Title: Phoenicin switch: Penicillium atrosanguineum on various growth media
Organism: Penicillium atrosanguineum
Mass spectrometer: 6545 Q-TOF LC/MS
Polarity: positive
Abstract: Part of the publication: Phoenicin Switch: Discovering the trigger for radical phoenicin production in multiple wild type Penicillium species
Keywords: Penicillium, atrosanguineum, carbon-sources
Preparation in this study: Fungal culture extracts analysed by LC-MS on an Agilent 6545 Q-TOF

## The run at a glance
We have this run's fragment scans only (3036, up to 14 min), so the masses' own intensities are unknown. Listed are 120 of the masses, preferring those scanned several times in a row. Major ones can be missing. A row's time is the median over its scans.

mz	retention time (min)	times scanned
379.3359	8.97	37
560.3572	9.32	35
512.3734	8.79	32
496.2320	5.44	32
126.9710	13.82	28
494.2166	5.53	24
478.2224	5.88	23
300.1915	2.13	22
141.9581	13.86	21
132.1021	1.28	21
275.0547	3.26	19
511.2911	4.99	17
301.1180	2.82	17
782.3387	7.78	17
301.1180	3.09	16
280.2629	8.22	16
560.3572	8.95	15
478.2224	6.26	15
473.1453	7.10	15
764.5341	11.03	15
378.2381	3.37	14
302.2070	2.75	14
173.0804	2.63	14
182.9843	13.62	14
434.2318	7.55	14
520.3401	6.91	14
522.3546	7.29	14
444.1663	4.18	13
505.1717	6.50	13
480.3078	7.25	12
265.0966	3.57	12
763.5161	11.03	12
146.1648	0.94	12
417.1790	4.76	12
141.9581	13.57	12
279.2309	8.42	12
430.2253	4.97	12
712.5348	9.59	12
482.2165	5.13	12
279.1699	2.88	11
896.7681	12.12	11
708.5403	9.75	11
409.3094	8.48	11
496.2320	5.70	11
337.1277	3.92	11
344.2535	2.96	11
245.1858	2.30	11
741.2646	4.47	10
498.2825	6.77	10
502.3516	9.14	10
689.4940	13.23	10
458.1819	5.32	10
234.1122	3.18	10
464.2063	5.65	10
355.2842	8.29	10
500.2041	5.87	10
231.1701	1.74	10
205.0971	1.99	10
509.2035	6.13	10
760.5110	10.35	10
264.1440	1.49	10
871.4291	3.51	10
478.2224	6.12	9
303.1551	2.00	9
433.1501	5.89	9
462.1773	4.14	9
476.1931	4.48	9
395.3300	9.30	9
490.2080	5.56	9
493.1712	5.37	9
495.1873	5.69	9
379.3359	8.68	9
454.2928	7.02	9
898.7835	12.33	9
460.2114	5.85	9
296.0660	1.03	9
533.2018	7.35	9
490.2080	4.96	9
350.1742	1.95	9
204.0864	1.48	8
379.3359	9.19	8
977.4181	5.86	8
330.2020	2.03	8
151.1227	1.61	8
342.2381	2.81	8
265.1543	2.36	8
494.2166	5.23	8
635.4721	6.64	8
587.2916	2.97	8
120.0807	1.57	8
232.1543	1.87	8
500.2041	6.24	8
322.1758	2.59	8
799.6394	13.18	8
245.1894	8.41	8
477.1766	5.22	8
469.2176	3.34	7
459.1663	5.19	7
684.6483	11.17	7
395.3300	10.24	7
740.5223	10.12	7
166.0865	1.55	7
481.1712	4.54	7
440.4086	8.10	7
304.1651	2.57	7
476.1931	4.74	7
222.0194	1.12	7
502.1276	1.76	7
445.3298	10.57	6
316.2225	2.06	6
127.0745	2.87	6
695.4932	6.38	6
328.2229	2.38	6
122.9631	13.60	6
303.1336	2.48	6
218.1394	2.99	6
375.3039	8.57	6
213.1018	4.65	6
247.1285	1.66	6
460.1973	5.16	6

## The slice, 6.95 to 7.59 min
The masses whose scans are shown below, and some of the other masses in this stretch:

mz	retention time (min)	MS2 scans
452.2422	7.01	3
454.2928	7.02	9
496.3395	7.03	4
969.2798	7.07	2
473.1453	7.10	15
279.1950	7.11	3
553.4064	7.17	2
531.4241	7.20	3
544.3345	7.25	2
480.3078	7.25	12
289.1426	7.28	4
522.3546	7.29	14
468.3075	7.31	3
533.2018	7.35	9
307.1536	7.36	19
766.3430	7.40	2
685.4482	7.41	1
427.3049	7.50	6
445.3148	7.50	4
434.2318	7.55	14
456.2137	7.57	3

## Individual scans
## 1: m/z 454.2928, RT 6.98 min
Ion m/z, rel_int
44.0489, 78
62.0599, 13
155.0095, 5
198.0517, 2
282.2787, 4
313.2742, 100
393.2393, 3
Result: lysophosphatidylethanolamine; LPE 16:0; C21H44NO7P; [M+H]+.
Peak assignments:
- 44.0489 C2H6N+
- 62.0599 C2H8NO+
- 155.0095 C3H8O5P+
- 313.2742 C19H37O3+

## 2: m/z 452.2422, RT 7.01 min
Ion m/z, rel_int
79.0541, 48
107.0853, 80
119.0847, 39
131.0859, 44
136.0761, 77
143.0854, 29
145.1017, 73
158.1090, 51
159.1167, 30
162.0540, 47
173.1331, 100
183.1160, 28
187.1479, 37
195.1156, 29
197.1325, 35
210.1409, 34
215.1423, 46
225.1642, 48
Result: [M+H]+ of C27H33NO5; a weak lead is CC=C(C)C=C(C)C=CC=C(C)C=CC(=O)C(C)C(=O)NC(Cc1ccc(O)cc1)C(=O)O or something close to it.
Peak assignments:
- 79.0541 C6H7+
- 107.0853 C8H11+
- 119.0847 C9H11+
- 131.0859 C10H11+
- 136.0761 C8H10NO+
- 143.0854 C11H11+
- 145.1017 C11H13+
- 158.1090 C12H14+•
- 159.1167 C12H15+
- 162.0540 C9H8NO2+
- 173.1331 C13H17+
- 183.1160 C14H15+
- 187.1479 C14H19+
- 197.1325 C15H17+
- 210.1409 C16H18+•
- 215.1423 C15H19O+
- 225.1642 C17H21+
Structure candidates for C27H33NO5 [M+H]+, most likely first:
- 0.40 CC=C(C)C=C(C)C=CC=C(C)C=CC(=O)C(C)C(=O)NC(Cc1ccc(O)cc1)C(=O)O
- 0.60 other

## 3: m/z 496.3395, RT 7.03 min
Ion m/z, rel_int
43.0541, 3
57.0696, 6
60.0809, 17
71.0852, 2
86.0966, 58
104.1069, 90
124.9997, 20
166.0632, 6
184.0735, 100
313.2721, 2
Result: Fragments are those of a lysophosphatidylcholine. Mass fits LPC 16:0, C24H50NO7P, as [M+H]+.
Peak assignments:
- 57.0696 C4H9+
- 60.0809 C3H10N+
- 86.0966 C5H12N+
- 104.1069 C5H14NO+
- 124.9997 C2H6O4P+
- 166.0632 C5H13NO3P+
- 184.0735 C5H15NO4P+

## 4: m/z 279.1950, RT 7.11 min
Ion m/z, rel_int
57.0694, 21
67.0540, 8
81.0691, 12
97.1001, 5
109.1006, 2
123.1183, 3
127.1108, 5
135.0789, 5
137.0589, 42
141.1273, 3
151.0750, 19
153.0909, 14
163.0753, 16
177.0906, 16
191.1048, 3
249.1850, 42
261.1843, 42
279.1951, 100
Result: Composition C17H27O3+; not identified further.
Peak assignments:
- 57.0694 C4H9+
- 67.0540 C5H7+
- 81.0691 C6H9+
- 109.1006 C8H13+
- 127.1108 C8H15O+
- 137.0589 C8H9O2+
- 141.1273 C9H17O+
- 151.0750 C9H11O2+
- 153.0909 C9H13O2+
- 163.0753 C10H11O2+
- 177.0906 C11H13O2+
- 249.1850 C16H25O2+ loss of CH2O
- 261.1843 C17H25O2+ loss of H2O
- 279.1951 C17H27O3+ (precursor)

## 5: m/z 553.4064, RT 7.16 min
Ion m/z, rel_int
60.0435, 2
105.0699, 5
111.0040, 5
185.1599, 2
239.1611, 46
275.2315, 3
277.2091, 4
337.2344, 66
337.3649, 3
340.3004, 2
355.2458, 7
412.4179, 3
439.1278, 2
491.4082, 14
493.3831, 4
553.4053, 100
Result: Likely formula C30H58O7 ([M+Na]+, ion C30H58NaO7+).
Peak assignments:
- 105.0699 C8H9+
- 239.1611 C12H24NaO3+
- 337.2344 C18H34NaO4+
- 355.2458 C18H36NaO5+
- 491.4082 C29H56NaO4+ loss of CH2O3
- 553.4053 C30H58NaO7+ (precursor)

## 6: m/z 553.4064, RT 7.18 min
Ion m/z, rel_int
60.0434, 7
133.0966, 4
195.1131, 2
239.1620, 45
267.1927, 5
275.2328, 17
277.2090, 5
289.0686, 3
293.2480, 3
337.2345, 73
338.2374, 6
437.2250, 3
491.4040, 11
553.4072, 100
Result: Likely formula C30H58O7 ([M+Na]+, ion C30H58NaO7+). This ion alone may not settle the call.
Peak assignments:
- 239.1620 C12H24NaO3+
- 267.1927 C14H28NaO3+
- 293.2480 C19H33O2+
- 337.2345 C18H34NaO4+
- 553.4072 C30H58NaO7+ (precursor)

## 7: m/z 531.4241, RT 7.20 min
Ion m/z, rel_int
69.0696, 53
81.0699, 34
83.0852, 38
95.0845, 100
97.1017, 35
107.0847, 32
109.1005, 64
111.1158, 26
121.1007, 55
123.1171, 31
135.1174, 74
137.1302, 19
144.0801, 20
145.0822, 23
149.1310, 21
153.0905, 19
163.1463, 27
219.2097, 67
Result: Appears at about the same time as scan 5, and together they fit one molecule, C30H58O7, as [M+Na]+ there and [M+H]+ here. Without that clue: Small ions: 144.0801 C10H10N+, 135.1174 C10H15+, 123.1171 C9H15+, 121.1007 C9H13+, 109.1005 C8H13+, 107.0847 C8H11+, 97.1017 C7H13+, 83.0852 C6H11+, 81.0699 C6H9+, 69.0696 C5H9+.

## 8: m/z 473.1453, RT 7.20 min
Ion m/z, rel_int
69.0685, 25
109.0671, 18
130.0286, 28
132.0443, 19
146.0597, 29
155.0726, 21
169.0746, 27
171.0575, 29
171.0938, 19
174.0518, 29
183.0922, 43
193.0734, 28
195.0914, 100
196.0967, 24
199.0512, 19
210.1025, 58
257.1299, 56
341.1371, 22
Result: Likely formula C25H20N4O6 ([M+H]+, ion C25H21N4O6+). Class: Carboxylic acids and derivatives.
Peak assignments:
- 132.0443 C8H6NO+
- 146.0597 C9H8NO+
- 155.0726 C11H9N+•
- 183.0922 C12H11N2+
- 193.0734 C10H11NO3+•
- 195.0914 C13H11N2+
- 210.1025 C13H12N3+

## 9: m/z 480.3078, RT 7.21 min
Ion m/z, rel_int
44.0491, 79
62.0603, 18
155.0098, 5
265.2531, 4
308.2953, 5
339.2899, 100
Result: Level 3: LPE 18:1 | C23H46NO7P | [M+H]+.
Peak assignments:
- 44.0491 C2H6N+
- 62.0603 C2H8NO+
- 155.0098 C3H8O5P+
- 308.2953 C20H38NO+
- 339.2899 C21H39O3+

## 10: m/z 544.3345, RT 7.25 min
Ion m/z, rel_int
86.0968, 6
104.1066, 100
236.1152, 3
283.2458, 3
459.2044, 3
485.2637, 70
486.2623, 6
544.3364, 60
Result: Likely formula C26H52NO7P ([M+Na]+, ion C26H52NNaO7P+). Class: Glycerophospholipids.
Peak assignments:
- 86.0968 C5H12N+
- 104.1066 C5H14NO+
- 485.2637 C23H43NaO7P+ loss of C3H9N
- 544.3364 C26H52NNaO7P+ (precursor)

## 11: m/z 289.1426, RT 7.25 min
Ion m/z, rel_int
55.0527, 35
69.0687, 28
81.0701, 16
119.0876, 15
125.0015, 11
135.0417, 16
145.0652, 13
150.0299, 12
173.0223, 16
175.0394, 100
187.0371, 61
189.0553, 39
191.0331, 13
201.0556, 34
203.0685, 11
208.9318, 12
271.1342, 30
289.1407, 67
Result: Small ions: 81.0701 C6H9+.

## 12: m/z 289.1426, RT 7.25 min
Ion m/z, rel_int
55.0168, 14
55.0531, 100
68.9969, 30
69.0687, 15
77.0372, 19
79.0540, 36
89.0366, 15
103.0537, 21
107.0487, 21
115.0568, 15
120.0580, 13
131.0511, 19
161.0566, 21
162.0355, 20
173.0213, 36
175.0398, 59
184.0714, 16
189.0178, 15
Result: Best ion formula, uncertain: C17H21O4+.

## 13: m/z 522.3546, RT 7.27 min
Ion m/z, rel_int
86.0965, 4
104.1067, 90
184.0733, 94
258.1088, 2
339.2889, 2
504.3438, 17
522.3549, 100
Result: Elutes with scan 10, and the two masses fit one molecule, C26H52NO7P, as [M+Na]+ there and [M+H]+ here. Lipid: LPC 18:1 (C26H52NO7P, [M+H]+).
Peak assignments:
- 86.0965 C5H12N+
- 104.1067 C5H14NO+
- 184.0733 C5H15NO4P+
- 504.3438 C26H51NO6P+ loss of H2O
- 522.3549 C26H53NO7P+ (precursor)

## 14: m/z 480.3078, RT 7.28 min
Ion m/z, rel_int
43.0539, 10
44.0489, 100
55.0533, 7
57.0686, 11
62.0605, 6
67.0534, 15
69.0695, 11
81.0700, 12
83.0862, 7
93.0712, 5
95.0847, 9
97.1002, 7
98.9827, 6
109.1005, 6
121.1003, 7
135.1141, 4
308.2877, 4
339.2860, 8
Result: A weak lead: LPE 18:1, C23H46NO7P, [M+H]+.
Peak assignments:
- 43.0539 C3H7+
- 44.0489 C2H6N+
- 55.0533 C4H7+
- 62.0605 C2H8NO+
- 67.0534 C5H7+
- 69.0695 C5H9+
- 81.0700 C6H9+
- 83.0862 C6H11+
- 95.0847 C7H11+
- 97.1002 C7H13+
- 109.1005 C8H13+
- 121.1003 C9H13+

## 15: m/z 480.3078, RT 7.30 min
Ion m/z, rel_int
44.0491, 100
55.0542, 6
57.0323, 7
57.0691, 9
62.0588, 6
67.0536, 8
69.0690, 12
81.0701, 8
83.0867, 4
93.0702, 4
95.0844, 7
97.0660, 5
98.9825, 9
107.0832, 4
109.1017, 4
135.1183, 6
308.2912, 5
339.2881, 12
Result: A weak lead: LPE 18:1, C23H46NO7P, [M+H]+.
Peak assignments:
- 44.0491 C2H6N+
- 55.0542 C4H7+
- 57.0691 C4H9+
- 67.0536 C5H7+
- 69.0690 C5H9+
- 81.0701 C6H9+
- 93.0702 C7H9+
- 95.0844 C7H11+
- 109.1017 C8H13+
- 339.2881 C21H39O3+

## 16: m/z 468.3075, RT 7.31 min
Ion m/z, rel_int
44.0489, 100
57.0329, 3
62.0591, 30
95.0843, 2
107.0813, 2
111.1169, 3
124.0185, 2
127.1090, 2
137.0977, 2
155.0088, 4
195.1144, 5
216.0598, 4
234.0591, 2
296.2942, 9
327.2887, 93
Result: LPE 17:0, C22H46NO7P, [M+H]+; lysophosphatidylethanolamine by its class-specific fragments.
Peak assignments:
- 44.0489 C2H6N+
- 62.0591 C2H8NO+
- 195.1144 C8H20O3P+
- 296.2942 C19H38NO+
- 327.2887 C20H39O3+

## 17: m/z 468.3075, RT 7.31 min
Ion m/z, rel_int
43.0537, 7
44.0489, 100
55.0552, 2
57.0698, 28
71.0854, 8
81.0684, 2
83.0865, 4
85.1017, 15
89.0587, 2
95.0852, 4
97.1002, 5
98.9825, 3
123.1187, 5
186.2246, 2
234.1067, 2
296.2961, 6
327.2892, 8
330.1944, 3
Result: Composition C22H47NO7P+; not identified further. Class: Glycerophospholipids. A better scan would help confirm this.
Peak assignments:
- 43.0537 C3H7+
- 44.0489 C2H6N+
- 57.0698 C4H9+
- 71.0854 C5H11+
- 85.1017 C6H13+
- 95.0852 C7H11+
- 97.1002 C7H13+
- 327.2892 C20H39O3+

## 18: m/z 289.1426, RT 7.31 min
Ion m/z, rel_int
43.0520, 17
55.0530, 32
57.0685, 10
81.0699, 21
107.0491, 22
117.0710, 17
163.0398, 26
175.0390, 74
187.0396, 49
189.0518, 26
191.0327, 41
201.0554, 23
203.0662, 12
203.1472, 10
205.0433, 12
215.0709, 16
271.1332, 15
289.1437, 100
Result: Best ion formula, uncertain: C17H21O4+. A better scan would help confirm this.
Peak assignments:
- 81.0699 C6H9+
- 107.0491 C7H7O+
- 175.0390 C10H7O3+
- 187.0396 C11H7O3+
- 191.0327 C10H7O4+ loss of C7H14
- 201.0554 C12H9O3+ loss of C5H12O
- 215.0709 C13H11O3+ loss of C4H10O
- 271.1332 C17H19O3+ loss of H2O
- 289.1437 C17H21O4+ (precursor)

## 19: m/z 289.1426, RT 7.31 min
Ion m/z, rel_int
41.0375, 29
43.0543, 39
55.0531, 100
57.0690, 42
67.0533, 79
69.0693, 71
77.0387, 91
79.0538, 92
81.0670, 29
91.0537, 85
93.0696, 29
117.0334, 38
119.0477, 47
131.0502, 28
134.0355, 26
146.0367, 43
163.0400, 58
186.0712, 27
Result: Best ion formula, uncertain: C17H21O4+.
Peak assignments:
- 43.0543 C3H7+
- 57.0690 C4H9+
- 67.0533 C5H7+
- 69.0693 C5H9+
- 77.0387 C6H5+
- 79.0538 C6H7+
- 91.0537 C7H7+
- 93.0696 C7H9+
- 117.0334 C8H5O+
- 134.0355 C8H6O2+•
- 146.0367 C9H6O2+•

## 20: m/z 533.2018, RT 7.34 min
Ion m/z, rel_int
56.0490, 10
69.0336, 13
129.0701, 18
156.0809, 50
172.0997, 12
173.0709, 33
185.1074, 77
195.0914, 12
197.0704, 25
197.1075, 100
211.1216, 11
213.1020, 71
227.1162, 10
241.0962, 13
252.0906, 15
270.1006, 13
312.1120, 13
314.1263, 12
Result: Small ions: 156.0809 C11H10N+, 129.0701 C10H9+, 69.0336 C4H5O+, 56.0490 C3H6N+.

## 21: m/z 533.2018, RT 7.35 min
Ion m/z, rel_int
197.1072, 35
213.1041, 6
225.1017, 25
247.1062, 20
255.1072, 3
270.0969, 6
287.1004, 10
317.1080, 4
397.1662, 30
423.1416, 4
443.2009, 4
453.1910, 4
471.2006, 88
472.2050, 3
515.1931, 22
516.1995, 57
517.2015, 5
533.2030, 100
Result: Unknown.

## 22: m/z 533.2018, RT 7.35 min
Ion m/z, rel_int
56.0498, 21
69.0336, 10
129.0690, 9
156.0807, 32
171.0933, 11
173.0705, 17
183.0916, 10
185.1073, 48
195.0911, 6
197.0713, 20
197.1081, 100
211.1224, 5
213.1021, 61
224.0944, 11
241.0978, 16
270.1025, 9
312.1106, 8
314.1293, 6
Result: Small ions: 156.0807 C11H10N+, 69.0336 C4H5O+, 56.0498 C3H6N+.

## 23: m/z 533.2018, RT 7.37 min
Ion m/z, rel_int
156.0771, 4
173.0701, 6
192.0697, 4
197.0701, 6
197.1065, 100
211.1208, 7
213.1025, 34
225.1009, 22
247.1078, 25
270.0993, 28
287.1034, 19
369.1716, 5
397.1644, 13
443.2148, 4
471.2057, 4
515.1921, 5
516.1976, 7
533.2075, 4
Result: No confident match or formula.

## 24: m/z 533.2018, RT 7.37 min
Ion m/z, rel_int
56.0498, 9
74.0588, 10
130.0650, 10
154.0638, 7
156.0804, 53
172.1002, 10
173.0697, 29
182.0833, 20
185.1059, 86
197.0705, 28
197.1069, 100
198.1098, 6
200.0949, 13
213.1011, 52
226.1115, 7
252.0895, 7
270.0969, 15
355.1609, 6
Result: Small ions: 156.0804 C11H10N+, 130.0650 C9H8N+, 56.0498 C3H6N+.

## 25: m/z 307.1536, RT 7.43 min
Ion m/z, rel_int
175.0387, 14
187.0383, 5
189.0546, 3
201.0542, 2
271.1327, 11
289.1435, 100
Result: Likely formula C17H22O5 ([M+H]+, ion C17H23O5+).
Peak assignments:
- 175.0387 C10H7O3+
- 271.1327 C17H19O3+ loss of 2 H2O
- 289.1435 C17H21O4+ loss of H2O

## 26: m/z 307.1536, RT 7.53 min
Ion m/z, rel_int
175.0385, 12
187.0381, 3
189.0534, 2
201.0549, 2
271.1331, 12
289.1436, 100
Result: Likely formula C17H22O5 ([M+H]+, ion C17H23O5+).
Peak assignments:
- 175.0385 C10H7O3+
- 271.1331 C17H19O3+ loss of 2 H2O
- 289.1436 C17H21O4+ loss of H2O

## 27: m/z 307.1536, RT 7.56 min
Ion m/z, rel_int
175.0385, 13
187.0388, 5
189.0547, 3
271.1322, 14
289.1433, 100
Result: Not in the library, but it fragments like Citrinin (CC1=c2c(C)c(O)c(C(=O)O)c(O)c2=COC1C) offset by +56.0626 = +C4H8. So [M+H]+ of C17H22O5. The link is tentative.
Peak assignments:
- 175.0385 C10H7O3+
- 189.0547 C11H9O3+
- 271.1322 C17H19O3+ loss of 2 H2O
- 289.1433 C17H21O4+ loss of H2O

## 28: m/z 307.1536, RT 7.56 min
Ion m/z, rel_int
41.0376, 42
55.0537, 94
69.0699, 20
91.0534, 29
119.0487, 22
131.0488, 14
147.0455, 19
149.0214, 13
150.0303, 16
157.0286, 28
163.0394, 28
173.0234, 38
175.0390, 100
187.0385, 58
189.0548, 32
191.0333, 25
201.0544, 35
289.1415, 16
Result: Likely formula C17H22O5 ([M+H]+, ion C17H23O5+).
Peak assignments:
- 41.0376 C3H5+
- 55.0537 C4H7+
- 69.0699 C5H9+
- 91.0534 C7H7+
- 119.0487 C8H7O+
- 131.0488 C9H7O+
- 150.0303 C8H6O3+•
- 163.0394 C9H7O3+
- 175.0390 C10H7O3+
- 189.0548 C11H9O3+
- 191.0333 C10H7O4+
Structure candidates for C17H22O5 [M+H]+, most likely first:
- 0.15 CCCCCCCC1CC2=CC(=O)C(C(=O)O)=C(O)C2=CO1
- 0.85 other

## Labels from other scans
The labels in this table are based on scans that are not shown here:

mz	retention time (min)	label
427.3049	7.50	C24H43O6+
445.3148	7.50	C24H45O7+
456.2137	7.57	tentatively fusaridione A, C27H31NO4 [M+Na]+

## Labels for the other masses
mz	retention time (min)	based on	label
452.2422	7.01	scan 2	tentatively CC=C(C)C=C(C)C=CC=C(C)C=CC(=O)C(C)C(=O)NC(Cc1ccc(O)cc1)C(=O)O or an isomer, C27H33NO5 [M+H]+
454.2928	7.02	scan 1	LPE 16:0, C21H44NO7P [M+H]+
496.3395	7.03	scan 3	LPC 16:0, C24H50NO7P [M+H]+
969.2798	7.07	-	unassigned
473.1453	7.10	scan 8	probably C25H20N4O6 [M+H]+
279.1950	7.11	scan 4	C17H27O3+
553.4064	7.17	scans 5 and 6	probably C30H58O7 [M+Na]+
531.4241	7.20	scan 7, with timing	probably [M+H]+ of the molecule that gives 553.4064 (C30H58O7)
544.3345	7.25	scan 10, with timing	probably [M+Na]+ of the molecule that gives 522.3546 (LPC 18:1)
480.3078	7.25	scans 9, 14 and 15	LPE 18:1, C23H46NO7P [M+H]+
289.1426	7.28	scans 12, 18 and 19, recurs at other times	tentatively C17H21O4+ (perhaps background, or a peak's tail)
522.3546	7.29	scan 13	LPC 18:1, C26H52NO7P [M+H]+
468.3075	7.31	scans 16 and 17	LPE 17:0, C22H46NO7P [M+H]+
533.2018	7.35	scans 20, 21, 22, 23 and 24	unassigned
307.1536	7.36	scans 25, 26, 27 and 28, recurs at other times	probably C17H22O5 [M+H]+ (perhaps background, or a peak's tail)
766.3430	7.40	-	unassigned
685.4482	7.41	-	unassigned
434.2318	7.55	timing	probably [M+H]+ of the molecule that gives 456.2137 (tentatively fusaridione A)

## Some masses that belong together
- At 7.17 min, 2 masses probably come from one molecule, C30H58O7: 553.4064 [M+Na]+ and 531.4241 [M+H]+.
- At 7.29 min, 2 masses probably come from one molecule, LPC 18:1 (C26H52NO7P): 522.3546 [M+H]+ and 544.3345 [M+Na]+.
- At 7.57 min, 2 masses probably come from one molecule, tentatively fusaridione A (C27H31NO4): 456.2137 [M+Na]+ and 434.2318 [M+H]+.